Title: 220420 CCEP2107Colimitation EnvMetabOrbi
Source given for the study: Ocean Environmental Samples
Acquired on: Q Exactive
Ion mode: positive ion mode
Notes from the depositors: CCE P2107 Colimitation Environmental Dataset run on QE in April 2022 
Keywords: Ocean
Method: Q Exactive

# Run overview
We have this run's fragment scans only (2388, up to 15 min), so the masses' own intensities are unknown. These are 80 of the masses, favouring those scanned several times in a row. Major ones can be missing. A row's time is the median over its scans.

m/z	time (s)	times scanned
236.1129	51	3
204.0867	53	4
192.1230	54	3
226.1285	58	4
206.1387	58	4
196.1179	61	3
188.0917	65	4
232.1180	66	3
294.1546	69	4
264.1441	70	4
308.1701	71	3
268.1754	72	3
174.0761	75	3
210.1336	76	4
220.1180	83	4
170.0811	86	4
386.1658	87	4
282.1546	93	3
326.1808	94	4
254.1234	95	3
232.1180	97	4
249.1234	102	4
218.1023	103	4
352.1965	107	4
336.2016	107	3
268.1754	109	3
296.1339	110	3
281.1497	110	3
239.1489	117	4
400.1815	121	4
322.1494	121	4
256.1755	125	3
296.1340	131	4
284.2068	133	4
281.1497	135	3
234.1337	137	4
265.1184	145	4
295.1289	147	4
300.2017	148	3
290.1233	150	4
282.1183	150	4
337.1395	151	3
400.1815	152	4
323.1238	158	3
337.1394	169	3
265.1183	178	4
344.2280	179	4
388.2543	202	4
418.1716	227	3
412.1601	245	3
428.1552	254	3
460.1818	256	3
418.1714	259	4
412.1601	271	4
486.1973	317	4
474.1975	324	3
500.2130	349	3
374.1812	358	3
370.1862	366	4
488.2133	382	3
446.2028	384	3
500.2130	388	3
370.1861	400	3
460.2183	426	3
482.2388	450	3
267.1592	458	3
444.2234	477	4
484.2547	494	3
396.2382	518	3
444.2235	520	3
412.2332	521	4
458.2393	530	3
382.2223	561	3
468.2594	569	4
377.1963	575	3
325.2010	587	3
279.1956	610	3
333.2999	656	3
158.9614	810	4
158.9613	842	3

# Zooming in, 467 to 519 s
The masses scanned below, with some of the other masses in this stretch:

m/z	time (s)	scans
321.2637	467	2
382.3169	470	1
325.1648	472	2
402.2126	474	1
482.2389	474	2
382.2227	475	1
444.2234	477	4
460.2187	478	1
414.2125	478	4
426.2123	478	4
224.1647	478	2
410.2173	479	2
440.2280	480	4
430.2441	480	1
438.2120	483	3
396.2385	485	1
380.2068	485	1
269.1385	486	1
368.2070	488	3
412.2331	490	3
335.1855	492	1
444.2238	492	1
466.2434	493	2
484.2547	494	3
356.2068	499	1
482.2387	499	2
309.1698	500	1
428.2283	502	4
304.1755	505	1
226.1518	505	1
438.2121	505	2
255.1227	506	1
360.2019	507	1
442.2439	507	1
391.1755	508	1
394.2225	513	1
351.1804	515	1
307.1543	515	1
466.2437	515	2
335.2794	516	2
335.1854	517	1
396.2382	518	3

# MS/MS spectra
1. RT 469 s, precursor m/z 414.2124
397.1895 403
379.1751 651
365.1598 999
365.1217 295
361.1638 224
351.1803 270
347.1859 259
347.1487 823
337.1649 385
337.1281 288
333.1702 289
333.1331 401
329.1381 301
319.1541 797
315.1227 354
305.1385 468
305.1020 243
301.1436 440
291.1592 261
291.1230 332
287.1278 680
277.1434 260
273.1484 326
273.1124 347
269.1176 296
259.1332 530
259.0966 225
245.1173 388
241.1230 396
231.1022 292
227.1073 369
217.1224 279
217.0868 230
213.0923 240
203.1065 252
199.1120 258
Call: Ion C20H32NO8+, likely [M+NH4]+ of C20H28O8; structure open. (p = 0.99).
Peak assignments:
379.1751: C20H27O7+ loss of H2O + NH3
365.1598: C19H25O7+
361.1638: C20H25O6+ loss of 2 H2O + NH3
351.1803: C19H27O6+ loss of CH5NO2
347.1487: C19H23O6+
337.1649: C18H25O6+ loss of C2H7NO2
337.1281: C17H21O7+
333.1702: C19H25O5+
333.1331: C18H21O6+
329.1381: C19H21O5+
319.1541: C18H23O5+
315.1227: C18H19O5+
305.1385: C17H21O5+
301.1436: C18H21O4+
291.1592: C17H23O4+
287.1278: C17H19O4+
277.1434: C16H21O4+
273.1484: C17H21O3+
269.1176: C17H17O3+
227.1073: C15H15O2+
217.1224: C14H17O2+
217.0868: C13H13O3+
203.1065: C13H15O2+
199.1120: C14H15O+

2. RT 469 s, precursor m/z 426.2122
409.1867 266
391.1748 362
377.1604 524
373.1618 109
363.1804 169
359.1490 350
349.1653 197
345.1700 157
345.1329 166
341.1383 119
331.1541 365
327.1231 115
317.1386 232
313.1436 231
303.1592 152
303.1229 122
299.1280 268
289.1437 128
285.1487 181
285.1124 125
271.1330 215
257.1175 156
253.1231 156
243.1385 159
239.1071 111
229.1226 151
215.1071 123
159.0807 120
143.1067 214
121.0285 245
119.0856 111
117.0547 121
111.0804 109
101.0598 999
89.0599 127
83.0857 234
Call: Ion C21H32NO8+, likely [M+NH4]+ of C21H28O8; structure open. (p = 0.91).
Peak assignments:
409.1867: C21H29O8+ loss of NH3
391.1748: C21H27O7+ loss of H2O + NH3
377.1604: C20H25O7+
363.1804: C20H27O6+ loss of CH5NO2
359.1490: C20H23O6+
349.1653: C19H25O6+ loss of C2H7NO2
345.1700: C20H25O5+
345.1329: C19H21O6+
341.1383: C20H21O5+
331.1541: C19H23O5+
327.1231: C19H19O5+
317.1386: C18H21O5+
313.1436: C19H21O4+
303.1592: C18H23O4+
299.1280: C18H19O4+
289.1437: C17H21O4+
285.1487: C18H21O3+
243.1385: C16H19O2+
229.1226: C15H17O2+
215.1071: C14H15O2+
159.0807: C11H11O+
143.1067: C8H15O2+
121.0285: C7H5O2+
119.0856: C9H11+
117.0547: C5H9O3+
111.0804: C7H11O+
101.0598: C5H9O2+
89.0599: C4H9O2+
83.0857: C6H11+

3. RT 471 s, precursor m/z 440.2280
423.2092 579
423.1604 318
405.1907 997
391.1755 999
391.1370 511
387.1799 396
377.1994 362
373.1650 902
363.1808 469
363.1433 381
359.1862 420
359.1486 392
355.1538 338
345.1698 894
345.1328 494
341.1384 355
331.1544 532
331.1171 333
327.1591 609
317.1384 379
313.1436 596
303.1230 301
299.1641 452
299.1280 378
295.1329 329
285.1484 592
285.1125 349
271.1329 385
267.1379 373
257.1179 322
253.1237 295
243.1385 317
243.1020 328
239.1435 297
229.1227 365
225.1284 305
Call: Ion C22H34NO8+, likely [M+NH4]+ of C22H30O8; structure open. (p = 0.99).
Peak assignments:
405.1907: C22H29O7+ loss of H2O + NH3
391.1755: C21H27O7+
387.1799: C22H27O6+ loss of 2 H2O + NH3
373.1650: C21H25O6+
363.1808: C20H27O6+ loss of C2H7NO2
363.1433: C19H23O7+
359.1862: C21H27O5+
359.1486: C20H23O6+
355.1538: C21H23O5+
345.1698: C20H25O5+
345.1328: C19H21O6+
341.1384: C20H21O5+
331.1544: C19H23O5+
327.1591: C20H23O4+
313.1436: C19H21O4+
299.1641: C19H23O3+
295.1329: C19H19O3+
243.1385: C16H19O2+
239.1435: C17H19O+
229.1227: C15H17O2+
225.1284: C16H17O+

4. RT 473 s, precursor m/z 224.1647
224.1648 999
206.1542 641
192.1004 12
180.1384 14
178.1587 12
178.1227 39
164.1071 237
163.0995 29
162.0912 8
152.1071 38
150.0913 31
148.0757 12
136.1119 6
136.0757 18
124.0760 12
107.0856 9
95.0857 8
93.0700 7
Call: Ion C13H22NO2+, likely [M+H]+ of C13H21NO2; structure open. (p = 0.86).
Peak assignments:
224.1648: precursor
206.1542: C13H20NO+ loss of H2O
178.1227: C11H16NO+ loss of C2H6O
164.1071: C10H14NO+ loss of C3H8O
152.1071: C9H14NO+ loss of C4H8O
150.0913: C9H12NO+ loss of C4H10O

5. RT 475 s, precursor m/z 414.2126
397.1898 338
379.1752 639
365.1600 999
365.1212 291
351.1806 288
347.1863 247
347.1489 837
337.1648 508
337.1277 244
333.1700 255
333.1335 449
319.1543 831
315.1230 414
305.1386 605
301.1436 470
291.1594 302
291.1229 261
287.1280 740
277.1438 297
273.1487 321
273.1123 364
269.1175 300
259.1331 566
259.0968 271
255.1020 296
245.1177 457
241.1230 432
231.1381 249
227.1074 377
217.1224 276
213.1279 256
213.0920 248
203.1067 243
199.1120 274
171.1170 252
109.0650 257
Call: Ion C20H32NO8+, likely [M+NH4]+ of C20H28O8; structure open. (p = 0.98).
Peak assignments:
379.1752: C20H27O7+ loss of H2O + NH3
365.1600: C19H25O7+
351.1806: C19H27O6+ loss of CH5NO2
347.1489: C19H23O6+
337.1648: C18H25O6+ loss of C2H7NO2
337.1277: C17H21O7+
333.1700: C19H25O5+
333.1335: C18H21O6+
319.1543: C18H23O5+
315.1230: C18H19O5+
305.1386: C17H21O5+
301.1436: C18H21O4+
291.1594: C17H23O4+
287.1280: C17H19O4+
277.1438: C16H21O4+
273.1487: C17H21O3+
269.1175: C17H17O3+
231.1381: C15H19O2+
227.1074: C15H15O2+
217.1224: C14H17O2+
213.1279: C15H17O+
213.0920: C14H13O2+
203.1067: C13H15O2+
199.1120: C14H15O+
171.1170: C13H15+
109.0650: C7H9O+

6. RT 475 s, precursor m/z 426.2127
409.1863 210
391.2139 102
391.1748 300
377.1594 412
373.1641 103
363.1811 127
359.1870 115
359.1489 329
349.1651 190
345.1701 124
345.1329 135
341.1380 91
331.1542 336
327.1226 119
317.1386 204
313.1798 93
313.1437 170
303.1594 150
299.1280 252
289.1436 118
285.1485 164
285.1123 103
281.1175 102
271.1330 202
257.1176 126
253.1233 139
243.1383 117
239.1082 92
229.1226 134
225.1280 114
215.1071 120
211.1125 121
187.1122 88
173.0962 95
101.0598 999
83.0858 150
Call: Ion C21H32NO8+, likely [M+NH4]+ of C21H28O8; structure open. (p = 0.99).
Peak assignments:
409.1863: C21H29O8+ loss of NH3
391.1748: C21H27O7+ loss of H2O + NH3
377.1594: C20H25O7+
373.1641: C21H25O6+ loss of 2 H2O + NH3
363.1811: C20H27O6+ loss of CH5NO2
359.1489: C20H23O6+
349.1651: C19H25O6+ loss of C2H7NO2
345.1701: C20H25O5+
345.1329: C19H21O6+
341.1380: C20H21O5+
331.1542: C19H23O5+
327.1226: C19H19O5+
317.1386: C18H21O5+
313.1798: C20H25O3+
313.1437: C19H21O4+
303.1594: C18H23O4+
299.1280: C18H19O4+
289.1436: C17H21O4+
285.1485: C18H21O3+
281.1175: C18H17O3+
243.1383: C16H19O2+
229.1226: C15H17O2+
225.1280: C16H17O+
215.1071: C14H15O2+
211.1125: C15H15O+
187.1122: C13H15O+
173.0962: C12H13O+
101.0598: C5H9O2+
83.0858: C6H11+

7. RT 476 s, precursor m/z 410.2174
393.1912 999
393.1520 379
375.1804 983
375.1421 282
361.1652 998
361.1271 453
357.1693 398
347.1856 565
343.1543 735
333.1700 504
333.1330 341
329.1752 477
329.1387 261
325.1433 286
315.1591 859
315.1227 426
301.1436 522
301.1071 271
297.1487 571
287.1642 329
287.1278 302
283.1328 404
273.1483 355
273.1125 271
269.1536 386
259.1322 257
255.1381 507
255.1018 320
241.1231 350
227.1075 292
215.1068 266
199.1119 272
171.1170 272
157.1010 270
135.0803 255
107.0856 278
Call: Ion C21H32NO7+, likely [M+NH4]+ of C21H28O7; structure open. (p = 0.99).
Peak assignments:
393.1912: C21H29O7+ loss of NH3
375.1804: C21H27O6+ loss of H2O + NH3
361.1652: C20H25O6+
357.1693: C21H25O5+ loss of 2 H2O + NH3
347.1856: C20H27O5+ loss of CH5NO2
343.1543: C20H23O5+
333.1700: C19H25O5+ loss of C2H7NO2
333.1330: C18H21O6+
329.1752: C20H25O4+
329.1387: C19H21O5+
325.1433: C20H21O4+
315.1591: C19H23O4+
315.1227: C18H19O5+
301.1436: C18H21O4+
297.1487: C19H21O3+
287.1642: C18H23O3+
283.1328: C18H19O3+
273.1483: C17H21O3+
269.1536: C18H21O2+
259.1322: C16H19O3+
215.1068: C14H15O2+
199.1119: C14H15O+
171.1170: C13H15+
157.1010: C12H13+
135.0803: C9H11O+
107.0856: C8H11+

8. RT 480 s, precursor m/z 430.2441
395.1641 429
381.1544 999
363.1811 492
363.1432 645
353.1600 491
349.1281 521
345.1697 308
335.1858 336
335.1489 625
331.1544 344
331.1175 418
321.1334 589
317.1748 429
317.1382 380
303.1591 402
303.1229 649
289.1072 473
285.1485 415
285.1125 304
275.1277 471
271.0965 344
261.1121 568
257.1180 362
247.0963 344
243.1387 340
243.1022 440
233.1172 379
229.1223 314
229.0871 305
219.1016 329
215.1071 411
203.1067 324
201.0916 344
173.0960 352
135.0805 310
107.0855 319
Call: Tentative composition C21H36NO8+. (p = 0.54).
Peak assignments:
363.1811: C20H27O6+
353.1600: C18H25O7+
345.1697: C20H25O5+
335.1858: C19H27O5+
335.1489: C18H23O6+
331.1544: C19H23O5+
317.1748: C19H25O4+
317.1382: C18H21O5+
303.1591: C18H23O4+
285.1485: C18H21O3+
233.1172: C14H17O3+
229.1223: C15H17O2+
229.0871: C14H13O3+
219.1016: C13H15O3+
215.1071: C14H15O2+
203.1067: C13H15O2+
201.0916: C13H13O2+
173.0960: C12H13O+
135.0805: C9H11O+
107.0855: C8H11+

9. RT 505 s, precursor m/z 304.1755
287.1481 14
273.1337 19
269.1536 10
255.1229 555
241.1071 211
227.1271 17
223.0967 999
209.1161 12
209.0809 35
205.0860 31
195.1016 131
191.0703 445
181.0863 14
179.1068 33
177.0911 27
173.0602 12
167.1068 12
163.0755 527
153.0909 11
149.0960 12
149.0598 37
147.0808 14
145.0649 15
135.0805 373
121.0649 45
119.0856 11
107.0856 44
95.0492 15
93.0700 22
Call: Ion C14H26NO6+, likely [M+NH4]+ of C14H22O6; structure open. (p = 1.00).
Peak assignments:
255.1229: C13H19O5+
241.1071: C12H17O5+
223.0967: C12H15O4+
195.1016: C11H15O3+
191.0703: C11H11O3+
163.0755: C10H11O2+
135.0805: C9H11O+
121.0649: C8H9O+
107.0856: C8H11+

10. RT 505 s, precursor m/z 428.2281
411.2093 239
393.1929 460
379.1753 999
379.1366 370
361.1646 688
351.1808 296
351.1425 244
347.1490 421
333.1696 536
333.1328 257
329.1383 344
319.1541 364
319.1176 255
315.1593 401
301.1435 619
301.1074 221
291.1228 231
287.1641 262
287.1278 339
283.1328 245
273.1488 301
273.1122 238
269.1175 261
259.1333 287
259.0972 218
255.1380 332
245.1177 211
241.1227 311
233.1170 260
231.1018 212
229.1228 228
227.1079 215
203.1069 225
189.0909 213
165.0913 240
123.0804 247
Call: Ion C21H34NO8+, likely [M+NH4]+ of C21H30O8; structure open. (p = 0.97).
Peak assignments:
379.1753: C20H27O7+
361.1646: C20H25O6+
351.1808: C19H27O6+ loss of C2H7NO2
347.1490: C19H23O6+
333.1696: C19H25O5+
333.1328: C18H21O6+
329.1383: C19H21O5+
319.1541: C18H23O5+
315.1593: C19H23O4+
301.1435: C18H21O4+
287.1641: C18H23O3+
283.1328: C18H19O3+
233.1170: C14H17O3+
231.1018: C14H15O3+
229.1228: C15H17O2+
203.1069: C13H15O2+
189.0909: C12H13O2+
165.0913: C10H13O2+
123.0804: C8H11O+

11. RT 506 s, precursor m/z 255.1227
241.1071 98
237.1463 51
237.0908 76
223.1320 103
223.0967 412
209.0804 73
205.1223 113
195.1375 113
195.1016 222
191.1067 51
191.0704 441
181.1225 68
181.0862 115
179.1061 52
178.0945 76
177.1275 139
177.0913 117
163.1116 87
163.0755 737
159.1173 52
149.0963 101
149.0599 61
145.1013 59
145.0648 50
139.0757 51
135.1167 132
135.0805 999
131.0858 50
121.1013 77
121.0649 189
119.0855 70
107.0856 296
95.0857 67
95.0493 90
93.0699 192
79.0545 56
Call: The ion is C13H19O5+. (p = 1.00).
Peak assignments:
241.1071: C12H17O5+ loss of CH2
223.0967: C12H15O4+ loss of CH4O
209.0804: C11H13O4+ loss of C2H6O
195.1016: C11H15O3+ loss of C2H4O2
191.1067: C12H15O2+ loss of CH2O2 + H2O
191.0704: C11H11O3+
181.1225: C11H17O2+ loss of C2H2O3
181.0862: C10H13O3+ loss of C3H6O2
179.1061: C11H15O2+ loss of C2H4O3
177.1275: C12H17O+ loss of CH2O4
177.0913: C11H13O2+ loss of C2H6O3
163.1116: C11H15O+ loss of C2H4O4
163.0755: C10H11O2+ loss of C3H8O3
159.1173: C12H15+ loss of CH4O5
149.0963: C10H13O+
149.0599: C9H9O2+
145.1013: C11H13+
145.0648: C10H9O+
139.0757: C8H11O2+
135.1167: C10H15+
135.0805: C9H11O+
131.0858: C10H11+
121.1013: C9H13+
121.0649: C8H9O+
119.0855: C9H11+
107.0856: C8H11+
95.0857: C7H11+
95.0493: C6H7O+
93.0699: C7H9+
79.0545: C6H7+

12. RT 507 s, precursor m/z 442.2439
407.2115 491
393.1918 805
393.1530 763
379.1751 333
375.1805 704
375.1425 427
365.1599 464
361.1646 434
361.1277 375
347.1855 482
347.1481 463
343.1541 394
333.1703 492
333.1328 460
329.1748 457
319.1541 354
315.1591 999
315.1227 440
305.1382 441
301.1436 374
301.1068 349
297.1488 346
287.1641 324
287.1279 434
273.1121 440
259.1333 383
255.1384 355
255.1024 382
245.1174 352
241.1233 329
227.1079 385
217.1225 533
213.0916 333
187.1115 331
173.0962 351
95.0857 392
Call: Ion C22H36NO8+, likely [M+NH4]+ of C22H32O8; structure open. (p = 0.99).
Peak assignments:
393.1918: C21H29O7+
379.1751: C20H27O7+
375.1805: C21H27O6+
365.1599: C19H25O7+
361.1646: C20H25O6+
347.1855: C20H27O5+
347.1481: C19H23O6+
343.1541: C20H23O5+
333.1703: C19H25O5+
329.1748: C20H25O4+
315.1591: C19H23O4+
297.1488: C19H21O3+
241.1233: C16H17O2+
217.1225: C14H17O2+
213.0916: C14H13O2+
187.1115: C13H15O+
173.0962: C12H13O+
95.0857: C7H11+

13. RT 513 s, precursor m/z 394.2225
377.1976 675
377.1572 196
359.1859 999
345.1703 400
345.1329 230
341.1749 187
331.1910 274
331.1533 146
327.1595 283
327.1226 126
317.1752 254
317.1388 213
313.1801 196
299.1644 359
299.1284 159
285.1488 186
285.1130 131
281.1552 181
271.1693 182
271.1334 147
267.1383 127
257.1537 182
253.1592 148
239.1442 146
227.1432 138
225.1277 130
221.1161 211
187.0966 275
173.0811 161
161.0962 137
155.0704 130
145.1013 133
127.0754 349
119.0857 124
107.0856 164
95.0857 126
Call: Ion C21H32NO6+, likely [M+NH4]+ of C21H28O6; structure open. (p = 0.96).
Peak assignments:
359.1859: C21H27O5+ loss of H2O + NH3
345.1703: C20H25O5+
341.1749: C21H25O4+ loss of 2 H2O + NH3
331.1910: C20H27O4+ loss of CH5NO2
331.1533: C19H23O5+
327.1595: C20H23O4+
317.1752: C19H25O4+ loss of C2H7NO2
317.1388: C18H21O5+
313.1801: C20H25O3+
299.1644: C19H23O3+
299.1284: C18H19O4+
285.1488: C18H21O3+
271.1693: C18H23O2+
267.1383: C18H19O2+
257.1537: C17H21O2+
253.1592: C18H21O+
227.1432: C16H19O+
187.0966: C9H15O4+
173.0811: C8H13O4+
161.0962: C11H13O+
155.0704: C8H11O3+
145.1013: C11H13+
127.0754: C7H11O2+
119.0857: C9H11+
107.0856: C8H11+
95.0857: C7H11+

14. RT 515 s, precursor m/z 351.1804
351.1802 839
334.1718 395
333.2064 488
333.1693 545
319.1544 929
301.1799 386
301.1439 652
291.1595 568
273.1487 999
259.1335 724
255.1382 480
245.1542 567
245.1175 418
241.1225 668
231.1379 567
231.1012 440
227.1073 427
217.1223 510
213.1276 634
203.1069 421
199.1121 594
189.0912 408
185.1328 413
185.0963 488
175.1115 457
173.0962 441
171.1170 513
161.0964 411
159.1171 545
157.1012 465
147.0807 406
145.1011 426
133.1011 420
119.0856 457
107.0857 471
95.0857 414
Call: The ion is C19H27O6+. (p = 1.00).
Peak assignments:
351.1802: precursor
333.1693: C19H25O5+ loss of H2O
319.1544: C18H23O5+ loss of CH4O
301.1439: C18H21O4+
291.1595: C17H23O4+ loss of C2H4O2
273.1487: C17H21O3+ loss of C2H6O3
259.1335: C16H19O3+ loss of C3H8O3
255.1382: C17H19O2+
245.1542: C16H21O2+
245.1175: C15H17O3+
241.1225: C16H17O2+
231.1379: C15H19O2+
231.1012: C14H15O3+
217.1223: C14H17O2+
213.1276: C15H17O+
203.1069: C13H15O2+
199.1121: C14H15O+
189.0912: C12H13O2+
185.1328: C14H17+
185.0963: C13H13O+
175.1115: C12H15O+
173.0962: C12H13O+
171.1170: C13H15+
161.0964: C11H13O+
159.1171: C12H15+
157.1012: C12H13+
147.0807: C10H11O+
145.1011: C11H13+
133.1011: C10H13+
119.0856: C9H11+
107.0857: C8H11+
95.0857: C7H11+

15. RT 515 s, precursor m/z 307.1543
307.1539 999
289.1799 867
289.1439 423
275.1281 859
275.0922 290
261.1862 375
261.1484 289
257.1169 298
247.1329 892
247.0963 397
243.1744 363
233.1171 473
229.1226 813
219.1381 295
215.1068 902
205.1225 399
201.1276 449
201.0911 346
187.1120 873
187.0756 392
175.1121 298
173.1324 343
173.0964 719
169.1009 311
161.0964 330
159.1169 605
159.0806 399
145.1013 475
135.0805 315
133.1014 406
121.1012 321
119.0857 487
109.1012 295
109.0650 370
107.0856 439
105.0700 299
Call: The ion is C17H23O5+. (p = 1.00).
Peak assignments:
307.1539: precursor
289.1439: C17H21O4+ loss of H2O
275.1281: C16H19O4+ loss of CH4O
261.1484: C16H21O3+ loss of CH2O2
257.1169: C16H17O3+
247.1329: C15H19O3+ loss of C2H4O2
247.0963: C14H15O4+ loss of C3H8O
233.1171: C14H17O3+ loss of C3H6O2
229.1226: C15H17O2+ loss of C2H6O3
219.1381: C14H19O2+ loss of C3H4O3
215.1068: C14H15O2+ loss of C3H8O3
205.1225: C13H17O2+
201.1276: C14H17O+
201.0911: C13H13O2+
187.1120: C13H15O+
187.0756: C12H11O2+
175.1121: C12H15O+
173.1324: C13H17+
173.0964: C12H13O+
169.1009: C13H13+
161.0964: C11H13O+
159.1169: C12H15+
159.0806: C11H11O+
145.1013: C11H13+
135.0805: C9H11O+
133.1014: C10H13+
121.1012: C9H13+
119.0857: C9H11+
109.1012: C8H13+
109.0650: C7H9O+
107.0856: C8H11+
105.0700: C8H9+

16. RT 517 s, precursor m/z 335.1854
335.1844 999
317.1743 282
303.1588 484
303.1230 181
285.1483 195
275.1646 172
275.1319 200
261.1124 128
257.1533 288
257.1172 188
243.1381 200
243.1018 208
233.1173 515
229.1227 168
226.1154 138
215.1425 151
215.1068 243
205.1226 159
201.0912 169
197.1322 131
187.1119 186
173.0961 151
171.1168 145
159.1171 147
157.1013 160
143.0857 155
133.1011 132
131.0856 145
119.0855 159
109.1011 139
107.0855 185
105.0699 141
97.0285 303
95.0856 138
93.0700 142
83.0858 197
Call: The ion is C19H27O5+. (p = 1.00).
Peak assignments:
335.1844: precursor
317.1743: C19H25O4+ loss of H2O
303.1588: C18H23O4+ loss of CH4O
285.1483: C18H21O3+
275.1646: C17H23O3+ loss of C2H4O2
261.1124: C15H17O4+ loss of C4H10O
257.1533: C17H21O2+ loss of C2H6O3
257.1172: C16H17O3+
243.1381: C16H19O2+ loss of C3H8O3
233.1173: C14H17O3+
229.1227: C15H17O2+
215.1425: C15H19O+
215.1068: C14H15O2+
205.1226: C13H17O2+
201.0912: C13H13O2+
197.1322: C15H17+
187.1119: C13H15O+
173.0961: C12H13O+
171.1168: C13H15+
159.1171: C12H15+
157.1013: C12H13+
143.0857: C11H11+
133.1011: C10H13+
131.0856: C10H11+
119.0855: C9H11+
109.1011: C8H13+
107.0855: C8H11+
105.0699: C8H9+
97.0285: C5H5O2+
95.0856: C7H11+
93.0700: C7H9+
83.0858: C6H11+

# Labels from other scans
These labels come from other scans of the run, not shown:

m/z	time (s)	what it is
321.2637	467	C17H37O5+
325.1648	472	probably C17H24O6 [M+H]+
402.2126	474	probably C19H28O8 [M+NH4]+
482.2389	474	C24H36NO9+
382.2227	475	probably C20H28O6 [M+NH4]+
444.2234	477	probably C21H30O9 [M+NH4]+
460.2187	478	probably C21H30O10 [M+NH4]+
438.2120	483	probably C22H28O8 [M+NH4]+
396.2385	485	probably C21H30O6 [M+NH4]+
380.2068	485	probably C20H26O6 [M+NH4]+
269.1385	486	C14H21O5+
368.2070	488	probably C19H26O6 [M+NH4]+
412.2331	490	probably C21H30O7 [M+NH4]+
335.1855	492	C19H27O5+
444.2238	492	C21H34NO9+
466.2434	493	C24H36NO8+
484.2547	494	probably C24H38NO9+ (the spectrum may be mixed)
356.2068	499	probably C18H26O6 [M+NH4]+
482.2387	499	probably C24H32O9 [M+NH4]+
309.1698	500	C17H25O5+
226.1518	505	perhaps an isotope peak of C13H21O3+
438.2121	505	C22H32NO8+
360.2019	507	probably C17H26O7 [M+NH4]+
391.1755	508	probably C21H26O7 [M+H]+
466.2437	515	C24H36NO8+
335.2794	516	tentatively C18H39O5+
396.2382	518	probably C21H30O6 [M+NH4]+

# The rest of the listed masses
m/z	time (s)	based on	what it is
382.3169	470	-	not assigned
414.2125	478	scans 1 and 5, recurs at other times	probably C20H28O8 [M+NH4]+ (perhaps background, or a peak's tail)
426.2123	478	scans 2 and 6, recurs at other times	probably C21H28O8 [M+NH4]+ (perhaps background, or a peak's tail)
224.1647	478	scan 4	probably C13H21NO2 [M+H]+
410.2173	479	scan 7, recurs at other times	probably C21H28O7 [M+NH4]+ (perhaps background, or a peak's tail)
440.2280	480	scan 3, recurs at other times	probably C22H30O8 [M+NH4]+ (perhaps background, or a peak's tail)
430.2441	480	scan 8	tentatively C21H36NO8+
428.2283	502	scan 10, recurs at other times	probably C21H30O8 [M+NH4]+ (perhaps background, or a peak's tail)
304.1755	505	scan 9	probably C14H22O6 [M+NH4]+
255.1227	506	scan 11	C13H19O5+
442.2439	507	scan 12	probably C22H32O8 [M+NH4]+
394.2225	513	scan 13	probably C21H28O6 [M+NH4]+
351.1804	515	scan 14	C19H27O6+
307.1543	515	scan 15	C17H23O5+
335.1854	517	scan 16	C19H27O5+